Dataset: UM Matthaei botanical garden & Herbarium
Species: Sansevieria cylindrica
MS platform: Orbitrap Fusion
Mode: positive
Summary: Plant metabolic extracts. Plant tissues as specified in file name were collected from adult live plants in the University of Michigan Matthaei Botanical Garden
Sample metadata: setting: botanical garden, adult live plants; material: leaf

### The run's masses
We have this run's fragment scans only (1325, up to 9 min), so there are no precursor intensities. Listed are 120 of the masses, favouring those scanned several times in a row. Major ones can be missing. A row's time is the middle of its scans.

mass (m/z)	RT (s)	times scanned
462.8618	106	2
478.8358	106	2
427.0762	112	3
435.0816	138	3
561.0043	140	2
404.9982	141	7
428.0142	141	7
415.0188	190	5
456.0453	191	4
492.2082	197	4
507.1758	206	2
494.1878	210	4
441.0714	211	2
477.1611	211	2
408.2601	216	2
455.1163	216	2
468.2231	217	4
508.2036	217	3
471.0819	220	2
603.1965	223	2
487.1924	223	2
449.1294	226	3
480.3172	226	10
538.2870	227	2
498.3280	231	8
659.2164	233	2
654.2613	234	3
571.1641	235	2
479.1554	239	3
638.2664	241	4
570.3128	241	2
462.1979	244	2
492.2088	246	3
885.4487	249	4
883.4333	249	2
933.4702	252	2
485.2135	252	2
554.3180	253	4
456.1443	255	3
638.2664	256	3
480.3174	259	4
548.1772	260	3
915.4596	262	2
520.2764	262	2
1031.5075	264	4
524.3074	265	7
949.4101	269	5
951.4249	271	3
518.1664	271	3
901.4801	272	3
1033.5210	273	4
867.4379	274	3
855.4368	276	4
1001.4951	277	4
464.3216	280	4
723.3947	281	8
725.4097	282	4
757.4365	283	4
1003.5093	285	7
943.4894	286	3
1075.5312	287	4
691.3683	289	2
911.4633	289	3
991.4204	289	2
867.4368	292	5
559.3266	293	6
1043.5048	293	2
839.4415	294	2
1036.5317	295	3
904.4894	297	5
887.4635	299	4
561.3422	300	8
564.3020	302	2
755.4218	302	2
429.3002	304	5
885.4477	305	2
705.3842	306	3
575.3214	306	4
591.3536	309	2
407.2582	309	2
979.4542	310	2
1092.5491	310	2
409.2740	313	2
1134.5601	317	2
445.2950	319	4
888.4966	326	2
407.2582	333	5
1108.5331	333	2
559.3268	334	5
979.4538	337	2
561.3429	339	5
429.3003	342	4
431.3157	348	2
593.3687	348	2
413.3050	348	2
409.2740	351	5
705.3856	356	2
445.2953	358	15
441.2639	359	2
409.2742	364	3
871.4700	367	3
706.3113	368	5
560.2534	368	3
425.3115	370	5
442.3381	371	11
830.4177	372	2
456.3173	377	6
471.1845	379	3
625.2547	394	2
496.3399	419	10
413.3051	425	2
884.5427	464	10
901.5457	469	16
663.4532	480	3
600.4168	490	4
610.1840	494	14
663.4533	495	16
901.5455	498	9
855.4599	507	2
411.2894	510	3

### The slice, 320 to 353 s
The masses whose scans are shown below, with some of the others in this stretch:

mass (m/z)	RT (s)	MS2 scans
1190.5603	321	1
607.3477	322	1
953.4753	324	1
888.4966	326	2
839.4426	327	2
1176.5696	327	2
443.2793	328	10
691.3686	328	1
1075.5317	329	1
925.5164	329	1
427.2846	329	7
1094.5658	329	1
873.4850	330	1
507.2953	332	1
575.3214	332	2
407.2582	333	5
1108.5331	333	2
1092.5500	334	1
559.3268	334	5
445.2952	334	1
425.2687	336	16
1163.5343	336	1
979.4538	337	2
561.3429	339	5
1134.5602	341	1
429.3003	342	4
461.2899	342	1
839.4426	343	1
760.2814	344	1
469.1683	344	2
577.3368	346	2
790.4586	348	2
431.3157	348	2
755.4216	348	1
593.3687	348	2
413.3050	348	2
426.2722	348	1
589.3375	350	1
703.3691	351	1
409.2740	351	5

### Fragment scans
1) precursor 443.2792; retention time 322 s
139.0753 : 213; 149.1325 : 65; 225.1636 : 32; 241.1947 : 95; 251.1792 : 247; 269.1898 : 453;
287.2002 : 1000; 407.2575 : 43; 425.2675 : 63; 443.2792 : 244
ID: Composition C27H39O5+; not identified further. (p = 1.00).
Fragment ions:
  443.2792 precursor
  425.2675 C27H37O4+
  407.2575 C27H35O3+
  287.2002 C19H27O2+
  269.1898 C19H25O+
  251.1792 C19H23+
  241.1947 C18H25+
  149.1325 C11H17+
  139.0753 C8H11O2+

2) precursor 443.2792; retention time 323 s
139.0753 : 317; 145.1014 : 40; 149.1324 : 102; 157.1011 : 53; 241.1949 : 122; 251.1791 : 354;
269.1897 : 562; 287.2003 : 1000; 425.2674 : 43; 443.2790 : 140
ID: Composition C27H39O5+; not identified further. (p = 1.00).
Fragment ions:
  443.2790 precursor
  425.2674 C27H37O4+
  287.2003 C19H27O2+
  269.1897 C19H25O+
  251.1791 C19H23+
  241.1949 C18H25+
  157.1011 C12H13+
  149.1324 C11H17+
  145.1014 C11H13+
  139.0753 C8H11O2+

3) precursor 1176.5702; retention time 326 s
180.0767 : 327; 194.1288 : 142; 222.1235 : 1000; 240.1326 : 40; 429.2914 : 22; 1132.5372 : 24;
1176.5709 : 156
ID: Tentative composition C54H91NNaO25+. Another ion of the same compound would help confirm this. (p = 0.66)

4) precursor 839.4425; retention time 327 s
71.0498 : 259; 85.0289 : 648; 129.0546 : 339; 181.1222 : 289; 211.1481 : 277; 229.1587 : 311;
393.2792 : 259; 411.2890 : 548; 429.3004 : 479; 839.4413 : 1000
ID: Likely formula C43H66O16 ([M+H]+, ion C43H67O16+). (p = 0.93). Class: Steroids and steroid derivatives.
Fragment ions:
  839.4413 precursor
  429.3004 C27H41O4+
  411.2890 C27H39O3+
  393.2792 C27H37O2+
  229.1587 C16H21O+
  211.1481 C16H19+
  181.1222 C11H17O2+
  129.0546 C6H9O3+
  85.0289 C4H5O2+
  71.0498 C4H7O+

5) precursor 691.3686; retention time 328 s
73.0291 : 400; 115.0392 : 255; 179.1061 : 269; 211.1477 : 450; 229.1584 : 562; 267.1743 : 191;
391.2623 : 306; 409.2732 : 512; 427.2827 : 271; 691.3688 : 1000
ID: Composition C37H55O12+; not identified further. (p = 0.99). Class: Steroids and steroid derivatives.
Fragment ions:
  691.3688 precursor
  427.2827 C27H39O4+
  409.2732 C27H37O3+
  391.2623 C27H35O2+
  267.1743 C19H23O+
  229.1584 C16H21O+
  211.1477 C16H19+
  179.1061 C11H15O2+
  115.0392 C5H7O3+
  73.0291 C3H5O2+

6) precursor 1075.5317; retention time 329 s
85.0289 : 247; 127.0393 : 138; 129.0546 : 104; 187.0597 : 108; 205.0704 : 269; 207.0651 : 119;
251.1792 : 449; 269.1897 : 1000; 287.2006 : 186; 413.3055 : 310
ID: Likely formula C52H82O23 ([M+H]+, ion C52H83O23+). (p = 0.86). Class: Steroids and steroid derivatives.
Fragment ions:
  413.3055 C27H41O3+
  287.2006 C19H27O2+
  269.1897 C19H25O+
  251.1792 C19H23+
  207.0651 C11H11O4+
  205.0704 C8H13O6+
  187.0597 C8H11O5+
  129.0546 C6H9O3+
  127.0393 C6H7O3+
  85.0289 C4H5O2+

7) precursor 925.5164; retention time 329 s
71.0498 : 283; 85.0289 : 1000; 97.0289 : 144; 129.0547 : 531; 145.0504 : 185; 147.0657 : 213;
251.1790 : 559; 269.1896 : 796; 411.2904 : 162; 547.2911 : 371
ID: Tentative composition C48H77O17+. (p = 0.84).
Fragment ions:
  547.2911 C30H43O9+
  411.2904 C27H39O3+
  269.1896 C19H25O+
  251.1790 C19H23+
  147.0657 C6H11O4+
  145.0504 C6H9O4+
  129.0547 C6H9O3+
  97.0289 C5H5O2+
  85.0289 C4H5O2+
  71.0498 C4H7O+

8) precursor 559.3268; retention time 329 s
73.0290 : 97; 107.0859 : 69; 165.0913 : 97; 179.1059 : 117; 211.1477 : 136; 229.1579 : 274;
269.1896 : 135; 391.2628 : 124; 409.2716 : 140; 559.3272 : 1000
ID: Tentative composition C32H47O8+. (p = 0.63).
Ranked candidates for C32H48O9 [M+H-H2O]+:
  C=C1CCC2(OC1)OC1CC3C4CC=C5CC(O)CC(OC6OCC(O)C(O)C6O)C5(C)C4CCC3(C)C1(O)C2C (0.16)
  Cimicifugoside H-4, CC1CC(=O)C(O)C2(O)CC3(C)C4=CCC5C(C)(C)C(OC6OCC(O)C(O)C6O)CCC56CC46C(O)CC3(C)C12 (0.04)
  something else (0.80)
Fragment ions:
  559.3272 precursor
  391.2628 C27H35O2+
  269.1896 C19H25O+
  229.1579 C16H21O+
  211.1477 C16H19+
  179.1059 C11H15O2+
  165.0913 C10H13O2+
  107.0859 C8H11+
  73.0290 C3H5O2+

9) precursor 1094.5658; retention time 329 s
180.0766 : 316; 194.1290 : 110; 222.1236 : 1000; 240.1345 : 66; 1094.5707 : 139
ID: Tentative composition C52H86NO23+. What was isolated is the M+2 isotope of that ion.

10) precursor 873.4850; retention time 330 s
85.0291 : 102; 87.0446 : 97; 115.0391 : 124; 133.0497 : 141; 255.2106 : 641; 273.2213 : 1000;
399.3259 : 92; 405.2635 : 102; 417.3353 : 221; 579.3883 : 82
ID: Tentatively CC1CCC2(OC1)OC1CC3C4CCC5CC(OC6OC(COC7OCC(O)C(O)C7O)C(OC7OC(CO)C(O)C(O)C7O)C(O)C6O)CCC5(C)C4CCC3(C)C1C2C or a related isomer (C44H72O17, [M+H]+). (p = 0.51).
Fragment ions:
  579.3883 C33H55O8+
  417.3353 C27H45O3+
  405.2635 C24H37O5+
  399.3259 C27H43O2+
  273.2213 C19H29O+
  255.2106 C19H27+
  133.0497 C5H9O4+
  115.0391 C5H7O3+
  87.0446 C4H7O2+
  85.0291 C4H5O2+

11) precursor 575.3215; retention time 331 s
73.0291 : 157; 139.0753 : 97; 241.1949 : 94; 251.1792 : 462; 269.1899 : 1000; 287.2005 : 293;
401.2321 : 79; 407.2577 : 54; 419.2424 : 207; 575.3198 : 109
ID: Composition C32H47O9+; not identified further. (p = 0.99). Class: Steroids and steroid derivatives.
Fragment ions:
  575.3198 precursor
  419.2424 C24H35O6+
  407.2577 C27H35O3+
  401.2321 C24H33O5+
  287.2005 C19H27O2+
  269.1899 C19H25O+
  251.1792 C19H23+
  241.1949 C18H25+
  139.0753 C8H11O2+
  73.0291 C3H5O2+

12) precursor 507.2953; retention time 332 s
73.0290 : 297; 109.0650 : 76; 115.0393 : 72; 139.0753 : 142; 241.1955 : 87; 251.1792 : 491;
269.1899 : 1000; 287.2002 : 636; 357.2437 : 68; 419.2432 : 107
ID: Likely formula C28H42O8 ([M+H]+, ion C28H43O8+). (p = 0.82). Class: Steroids and steroid derivatives.
Fragment ions:
  419.2432 C24H35O6+
  357.2437 C23H33O3+
  287.2002 C19H27O2+
  269.1899 C19H25O+
  251.1792 C19H23+
  241.1955 C18H25+
  139.0753 C8H11O2+
  115.0393 C5H7O3+
  109.0650 C7H9O+
  73.0290 C3H5O2+

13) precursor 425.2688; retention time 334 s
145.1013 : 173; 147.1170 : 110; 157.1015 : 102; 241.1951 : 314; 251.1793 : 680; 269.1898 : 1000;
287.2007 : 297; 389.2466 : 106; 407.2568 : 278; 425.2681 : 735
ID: Composition C27H37O4+; not identified further. (p = 0.99).
Fragment ions:
  425.2681 precursor
  407.2568 C27H35O3+
  389.2466 C27H33O2+
  287.2007 C19H27O2+
  269.1898 C19H25O+
  251.1793 C19H23+
  241.1951 C18H25+
  157.1015 C12H13+
  147.1170 C11H15+
  145.1013 C11H13+

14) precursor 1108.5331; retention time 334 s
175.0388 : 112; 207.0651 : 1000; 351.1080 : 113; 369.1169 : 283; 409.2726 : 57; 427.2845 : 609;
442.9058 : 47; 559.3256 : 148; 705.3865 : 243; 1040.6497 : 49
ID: Tentative composition C52H84NO24+. What was isolated is the M+2 isotope of that ion. (p = 0.53)

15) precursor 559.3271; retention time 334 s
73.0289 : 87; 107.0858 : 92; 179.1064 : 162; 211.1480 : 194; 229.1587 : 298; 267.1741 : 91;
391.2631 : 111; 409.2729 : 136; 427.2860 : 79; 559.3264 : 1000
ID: Tentatively C=C1CCC2(OC1)OC1CC3C4CC=C5CC(O)CC(OC6OCC(O)C(O)C6O)C5(C)C4CCC3(C)C1(O)C2C or a related isomer (C32H48O9, [M+H-H2O]+). (p = 0.50). Class: Steroids and steroid derivatives.
Fragment ions:
  559.3264 precursor
  427.2860 C27H39O4+
  409.2729 C27H37O3+
  391.2631 C27H35O2+
  267.1741 C19H23O+
  229.1587 C16H21O+
  211.1480 C16H19+
  179.1064 C11H15O2+
  107.0858 C8H11+
  73.0289 C3H5O2+

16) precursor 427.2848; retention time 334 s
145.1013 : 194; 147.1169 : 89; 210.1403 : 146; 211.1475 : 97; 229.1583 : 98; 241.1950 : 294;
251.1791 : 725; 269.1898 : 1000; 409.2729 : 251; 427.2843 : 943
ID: Composition C27H39O4+; not identified further. (p = 0.99).
Fragment ions:
  427.2843 precursor
  409.2729 C27H37O3+
  269.1898 C19H25O+
  251.1791 C19H23+
  241.1950 C18H25+
  229.1583 C16H21O+
  211.1475 C16H19+
  210.1403 C16H18+•
  147.1169 C11H15+
  145.1013 C11H13+

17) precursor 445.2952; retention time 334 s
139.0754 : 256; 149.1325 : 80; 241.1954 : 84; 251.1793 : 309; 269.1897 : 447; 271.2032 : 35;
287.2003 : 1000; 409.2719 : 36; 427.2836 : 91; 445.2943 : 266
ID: Composition C27H41O5+; not identified further. (p = 1.00). Class: Steroids and steroid derivatives.
Fragment ions:
  445.2943 precursor
  427.2836 C27H39O4+
  287.2003 C19H27O2+
  269.1897 C19H25O+
  251.1793 C19H23+
  241.1954 C18H25+
  149.1325 C11H17+
  139.0754 C8H11O2+

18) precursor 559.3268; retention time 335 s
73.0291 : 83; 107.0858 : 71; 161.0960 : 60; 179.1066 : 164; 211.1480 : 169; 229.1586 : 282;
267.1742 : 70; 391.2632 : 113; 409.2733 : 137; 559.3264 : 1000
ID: Tentatively C=C1CCC2(OC1)OC1CC3C4CC=C5CC(O)CC(OC6OCC(O)C(O)C6O)C5(C)C4CCC3(C)C1(O)C2C or a related isomer (C32H48O9, [M+H-H2O]+). (p = 0.51). Class: Steroids and steroid derivatives.
Fragment ions:
  559.3264 precursor
  409.2733 C27H37O3+
  391.2632 C27H35O2+
  267.1742 C19H23O+
  229.1586 C16H21O+
  211.1480 C16H19+
  179.1066 C11H15O2+
  161.0960 C11H13O+
  107.0858 C8H11+
  73.0291 C3H5O2+

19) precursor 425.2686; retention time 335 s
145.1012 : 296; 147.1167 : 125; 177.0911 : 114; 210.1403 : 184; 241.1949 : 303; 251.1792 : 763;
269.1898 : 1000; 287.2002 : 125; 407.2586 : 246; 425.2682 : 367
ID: Composition C27H37O4+; not identified further. (p = 0.99).
Fragment ions:
  425.2682 precursor
  407.2586 C27H35O3+
  287.2002 C19H27O2+
  269.1898 C19H25O+
  251.1792 C19H23+
  241.1949 C18H25+
  210.1403 C16H18+•
  177.0911 C11H13O2+
  147.1167 C11H15+
  145.1012 C11H13+

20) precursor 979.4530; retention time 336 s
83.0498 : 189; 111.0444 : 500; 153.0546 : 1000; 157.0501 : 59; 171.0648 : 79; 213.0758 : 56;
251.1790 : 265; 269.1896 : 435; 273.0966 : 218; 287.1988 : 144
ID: Likely formula C47H72O20 ([M+Na]+, ion C47H72NaO20+). (p = 0.78). Class: Prenol lipids. A better scan would help confirm this.
Ranked candidates for C47H72O20 [M+Na]+:
  CC1OC(OC2C(OC(=O)C34CCC(C)(C)CC3C3=CCC5C6(C)CC(O)C(OC7OC(C(=O)O)C(O)C(O)C7O)C(C)(C(=O)O)C6CCC5(C)C3(C)CC4)OCC(O)C2O)C(O)C(O)C1O (0.38)
  something else (0.62)
Fragment ions:
  287.1988 C17H28NaO2+
  273.0966 C12H17O7+
  269.1896 C19H25O+
  251.1790 C19H23+
  213.0758 C10H13O5+
  171.0648 C8H11O4+
  157.0501 C7H9O4+
  153.0546 C8H9O3+
  111.0444 C6H7O2+
  83.0498 C5H7O+

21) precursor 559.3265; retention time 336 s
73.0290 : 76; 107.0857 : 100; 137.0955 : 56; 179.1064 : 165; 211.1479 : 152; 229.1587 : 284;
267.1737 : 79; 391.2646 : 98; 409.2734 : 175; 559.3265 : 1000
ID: Composition C32H47O8+; not identified further. (p = 1.00). Class: Steroids and steroid derivatives.
Fragment ions:
  559.3265 precursor
  409.2734 C27H37O3+
  391.2646 C27H35O2+
  267.1737 C19H23O+
  229.1587 C16H21O+
  211.1479 C16H19+
  179.1064 C11H15O2+
  137.0955 C9H13O+
  107.0857 C8H11+
  73.0290 C3H5O2+

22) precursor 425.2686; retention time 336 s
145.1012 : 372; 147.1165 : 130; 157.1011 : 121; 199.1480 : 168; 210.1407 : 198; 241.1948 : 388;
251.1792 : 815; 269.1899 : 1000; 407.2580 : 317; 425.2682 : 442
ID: Composition C27H37O4+; not identified further. (p = 0.99).
Fragment ions:
  425.2682 precursor
  407.2580 C27H35O3+
  269.1899 C19H25O+
  251.1792 C19H23+
  241.1948 C18H25+
  210.1407 C16H18+•
  199.1480 C15H19+
  157.1011 C12H13+
  147.1165 C11H15+
  145.1012 C11H13+

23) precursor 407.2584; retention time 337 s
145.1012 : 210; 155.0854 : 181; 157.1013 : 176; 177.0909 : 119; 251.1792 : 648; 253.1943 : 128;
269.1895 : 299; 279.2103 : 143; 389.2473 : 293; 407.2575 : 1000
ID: Composition C27H35O3+; not identified further. (p = 0.99).
Fragment ions:
  407.2575 precursor
  389.2473 C27H33O2+
  279.2103 C21H27+
  269.1895 C19H25O+
  253.1943 C19H25+
  251.1792 C19H23+
  177.0909 C11H13O2+
  157.1013 C12H13+
  155.0854 C12H11+
  145.1012 C11H13+

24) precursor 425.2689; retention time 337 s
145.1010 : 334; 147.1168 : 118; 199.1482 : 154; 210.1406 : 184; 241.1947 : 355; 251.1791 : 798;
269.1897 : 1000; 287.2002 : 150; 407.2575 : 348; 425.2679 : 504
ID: Composition C27H37O4+; not identified further. (p = 0.99).
Fragment ions:
  425.2679 precursor
  407.2575 C27H35O3+
  287.2002 C19H27O2+
  269.1897 C19H25O+
  251.1791 C19H23+
  241.1947 C18H25+
  210.1406 C16H18+•
  199.1482 C15H19+
  147.1168 C11H15+
  145.1010 C11H13+

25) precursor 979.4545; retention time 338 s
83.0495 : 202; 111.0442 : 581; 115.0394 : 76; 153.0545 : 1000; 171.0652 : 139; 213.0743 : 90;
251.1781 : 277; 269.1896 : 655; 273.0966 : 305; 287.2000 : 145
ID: Tentative composition C47H72NaO20+. A better scan would help confirm this. (p = 0.68).
Ranked candidates for C47H72O20 [M+Na]+:
  CC1OC(OC2C(OC(=O)C34CCC(C)(C)CC3C3=CCC5C6(C)CC(O)C(OC7OC(C(=O)O)C(O)C(O)C7O)C(C)(C(=O)O)C6CCC5(C)C3(C)CC4)OCC(O)C2O)C(O)C(O)C1O (0.33)
  something else (0.67)
Fragment ions:
  287.2000 C19H27O2+
  273.0966 C12H17O7+
  269.1896 C19H25O+
  213.0743 C8H14NaO5+
  171.0652 C8H11O4+
  153.0545 C8H9O3+
  115.0394 C5H7O3+
  111.0442 C6H7O2+
  83.0495 C5H7O+

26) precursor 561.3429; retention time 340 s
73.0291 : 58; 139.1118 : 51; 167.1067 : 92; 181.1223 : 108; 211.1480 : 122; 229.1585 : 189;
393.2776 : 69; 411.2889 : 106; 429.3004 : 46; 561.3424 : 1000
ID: Composition C32H49O8+; not identified further. (p = 1.00).
Fragment ions:
  561.3424 precursor
  429.3004 C27H41O4+
  411.2889 C27H39O3+
  393.2776 C27H37O2+
  229.1585 C16H21O+
  211.1480 C16H19+
  181.1223 C11H17O2+
  167.1067 C10H15O2+
  139.1118 C9H15O+
  73.0291 C3H5O2+

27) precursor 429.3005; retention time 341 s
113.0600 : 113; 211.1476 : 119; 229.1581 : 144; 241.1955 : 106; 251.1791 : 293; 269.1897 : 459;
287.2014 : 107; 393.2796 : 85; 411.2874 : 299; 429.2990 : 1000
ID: Likely formula C27H40O4 ([M+H]+, ion C27H41O4+). (p = 0.83).
Ranked candidates for C27H40O4 [M+H]+:
  Neoruscogenin, C=C1CCC2(OC1)OC1CC3C4CC=C5CC(O)CC(O)C5(C)C4CCC3(C)C1C2C (0.22)
  Bufospirostenin A, C=C1CCC2(OC1)OC1CC3C4CC=C5CC(O)CC5C(C)(O)C4CCC3(C)C1C2C (0.03)
  something else (0.75)
Fragment ions:
  429.2990 precursor
  393.2796 C27H37O2+
  287.2014 C19H27O2+
  269.1897 C19H25O+
  251.1791 C19H23+
  241.1955 C18H25+
  229.1581 C16H21O+
  211.1476 C16H19+
  113.0600 C6H9O2+

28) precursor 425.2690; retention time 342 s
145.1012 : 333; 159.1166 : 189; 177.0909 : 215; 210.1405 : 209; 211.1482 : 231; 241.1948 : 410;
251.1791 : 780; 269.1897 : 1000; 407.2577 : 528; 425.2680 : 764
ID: Composition C27H37O4+; not identified further. (p = 0.99).
Fragment ions:
  425.2680 precursor
  407.2577 C27H35O3+
  269.1897 C19H25O+
  251.1791 C19H23+
  241.1948 C18H25+
  211.1482 C16H19+
  210.1405 C16H18+•
  177.0909 C11H13O2+
  159.1166 C12H15+
  145.1012 C11H13+

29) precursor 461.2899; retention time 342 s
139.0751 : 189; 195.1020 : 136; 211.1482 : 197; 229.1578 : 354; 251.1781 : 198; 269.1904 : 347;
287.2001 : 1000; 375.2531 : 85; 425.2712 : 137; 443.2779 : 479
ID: Composition C27H41O6+; not identified further. (p = 0.97). Class: Steroids and steroid derivatives.
Fragment ions:
  443.2779 C27H39O5+
  425.2712 C27H37O4+
  375.2531 C23H35O4+
  287.2001 C19H27O2+
  269.1904 C19H25O+
  229.1578 C16H21O+
  211.1482 C16H19+
  195.1020 C11H15O3+
  139.0751 C8H11O2+

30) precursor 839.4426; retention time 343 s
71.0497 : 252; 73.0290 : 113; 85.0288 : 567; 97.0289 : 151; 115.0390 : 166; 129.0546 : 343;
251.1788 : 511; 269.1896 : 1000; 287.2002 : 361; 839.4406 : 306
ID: Likely formula C43H66O16 ([M+H]+, ion C43H67O16+). (p = 0.81). Class: Steroids and steroid derivatives.
Fragment ions:
  839.4406 precursor
  287.2002 C19H27O2+
  269.1896 C19H25O+
  251.1788 C19H23+
  129.0546 C6H9O3+
  115.0390 C5H7O3+
  97.0289 C5H5O2+
  85.0288 C4H5O2+
  73.0290 C3H5O2+
  71.0497 C4H7O+

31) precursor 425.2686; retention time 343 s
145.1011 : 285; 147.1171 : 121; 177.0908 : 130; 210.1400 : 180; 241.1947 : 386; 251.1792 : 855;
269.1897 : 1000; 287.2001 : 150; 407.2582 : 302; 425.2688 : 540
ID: Composition C27H37O4+; not identified further. (p = 0.99).
Fragment ions:
  425.2688 precursor
  407.2582 C27H35O3+
  287.2001 C19H27O2+
  269.1897 C19H25O+
  251.1792 C19H23+
  241.1947 C18H25+
  210.1400 C16H18+•
  177.0908 C11H13O2+
  147.1171 C11H15+
  145.1011 C11H13+

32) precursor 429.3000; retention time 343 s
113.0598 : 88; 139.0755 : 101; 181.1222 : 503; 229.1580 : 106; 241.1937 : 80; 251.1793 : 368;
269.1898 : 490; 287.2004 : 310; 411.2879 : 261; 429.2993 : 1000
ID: Composition C27H41O4+; not identified further. (p = 1.00).
Fragment ions:
  429.2993 precursor
  411.2879 C27H39O3+
  287.2004 C19H27O2+
  269.1898 C19H25O+
  251.1793 C19H23+
  229.1580 C16H21O+
  181.1222 C11H17O2+
  139.0755 C8H11O2+
  113.0598 C6H9O2+

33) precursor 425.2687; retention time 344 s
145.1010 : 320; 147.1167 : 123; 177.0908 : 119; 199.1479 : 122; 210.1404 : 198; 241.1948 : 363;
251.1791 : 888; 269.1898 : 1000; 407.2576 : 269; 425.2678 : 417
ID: Composition C27H37O4+; not identified further. (p = 0.99).
Fragment ions:
  425.2678 precursor
  407.2576 C27H35O3+
  269.1898 C19H25O+
  251.1791 C19H23+
  241.1948 C18H25+
  210.1404 C16H18+•
  199.1479 C15H19+
  177.0908 C11H13O2+
  147.1167 C11H15+
  145.1010 C11H13+

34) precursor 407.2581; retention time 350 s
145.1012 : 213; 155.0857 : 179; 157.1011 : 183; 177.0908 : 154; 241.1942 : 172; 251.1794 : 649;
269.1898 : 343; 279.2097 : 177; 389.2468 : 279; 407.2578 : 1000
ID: Composition C27H35O3+; not identified further. (p = 0.99).
Fragment ions:
  407.2578 precursor
  389.2468 C27H33O2+
  279.2097 C21H27+
  269.1898 C19H25O+
  251.1794 C19H23+
  241.1942 C18H25+
  177.0908 C11H13O2+
  157.1011 C12H13+
  155.0857 C12H11+
  145.1012 C11H13+

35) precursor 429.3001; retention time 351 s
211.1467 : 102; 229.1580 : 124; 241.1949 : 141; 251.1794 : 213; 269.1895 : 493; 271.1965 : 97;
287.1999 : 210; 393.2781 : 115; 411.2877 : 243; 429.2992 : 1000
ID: Composition C27H41O4+; not identified further. (p = 1.00).
Fragment ions:
  429.2992 precursor
  411.2877 C27H39O3+
  393.2781 C27H37O2+
  287.1999 C19H27O2+
  269.1895 C19H25O+
  251.1794 C19H23+
  241.1949 C18H25+
  229.1580 C16H21O+

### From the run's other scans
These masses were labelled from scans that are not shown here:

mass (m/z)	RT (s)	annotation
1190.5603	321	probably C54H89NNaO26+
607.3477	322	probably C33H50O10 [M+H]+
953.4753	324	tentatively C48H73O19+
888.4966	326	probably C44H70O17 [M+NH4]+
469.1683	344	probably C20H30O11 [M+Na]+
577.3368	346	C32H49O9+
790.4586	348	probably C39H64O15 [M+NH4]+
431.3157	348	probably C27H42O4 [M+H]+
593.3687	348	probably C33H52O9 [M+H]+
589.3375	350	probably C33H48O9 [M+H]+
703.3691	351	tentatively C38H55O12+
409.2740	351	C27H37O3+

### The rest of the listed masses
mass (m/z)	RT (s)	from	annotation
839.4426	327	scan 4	probably C43H66O16 [M+H]+
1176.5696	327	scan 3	tentatively C54H91NNaO25+
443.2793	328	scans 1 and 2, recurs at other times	C27H39O5+ (perhaps background, or a peak's tail)
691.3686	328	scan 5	C37H55O12+
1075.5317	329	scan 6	probably C52H82O23 [M+H]+
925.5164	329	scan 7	tentatively C48H77O17+
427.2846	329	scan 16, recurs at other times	C27H39O4+ (perhaps background, or a peak's tail)
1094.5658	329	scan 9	perhaps an isotope peak of C52H86NO23+
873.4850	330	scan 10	tentatively CC1CCC2(OC1)OC1CC3C4CCC5CC(OC6OC(COC7OCC(O)C(O)C7O)C(OC7OC(CO)C(O)C(O)C7O)C(O)C6O)CCC5(C)C4CCC3(C)C1C2C or an isomer, C44H72O17 [M+H]+
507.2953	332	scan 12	probably C28H42O8 [M+H]+
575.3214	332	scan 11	C32H47O9+
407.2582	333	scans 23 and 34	C27H35O3+
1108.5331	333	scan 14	perhaps an isotope peak of C52H84NO24+
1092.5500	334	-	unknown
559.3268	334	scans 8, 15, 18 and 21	tentatively C=C1CCC2(OC1)OC1CC3C4CC=C5CC(O)CC(OC6OCC(O)C(O)C6O)C5(C)C4CCC3(C)C1(O)C2C or an isomer, C32H48O9 [M+H-H2O]+
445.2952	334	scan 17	C27H41O5+
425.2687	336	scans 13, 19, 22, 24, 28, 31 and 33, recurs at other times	C27H37O4+ (perhaps background, or a peak's tail)
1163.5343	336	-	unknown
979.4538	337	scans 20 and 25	probably C47H72O20 [M+Na]+
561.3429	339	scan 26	C32H49O8+
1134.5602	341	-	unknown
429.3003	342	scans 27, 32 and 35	probably C27H40O4 [M+H]+
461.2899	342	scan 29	C27H41O6+
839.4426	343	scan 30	probably C43H66O16 [M+H]+
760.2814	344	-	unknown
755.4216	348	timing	probably [M+H-H2O]+ of the molecule that gives 790.4586 (C39H64O15)
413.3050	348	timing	probably [M+H-H2O]+ of the molecule that gives 431.3157 (C27H42O4)
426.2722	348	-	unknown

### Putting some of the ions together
- At 348 s, 2 masses probably come from one molecule, C39H64O15: 790.4586 [M+NH4]+ and 755.4216 [M+H-H2O]+.
- At 348 s, 2 masses probably come from one molecule, C27H42O4: 431.3157 [M+H]+ and 413.3050 [M+H-H2O]+.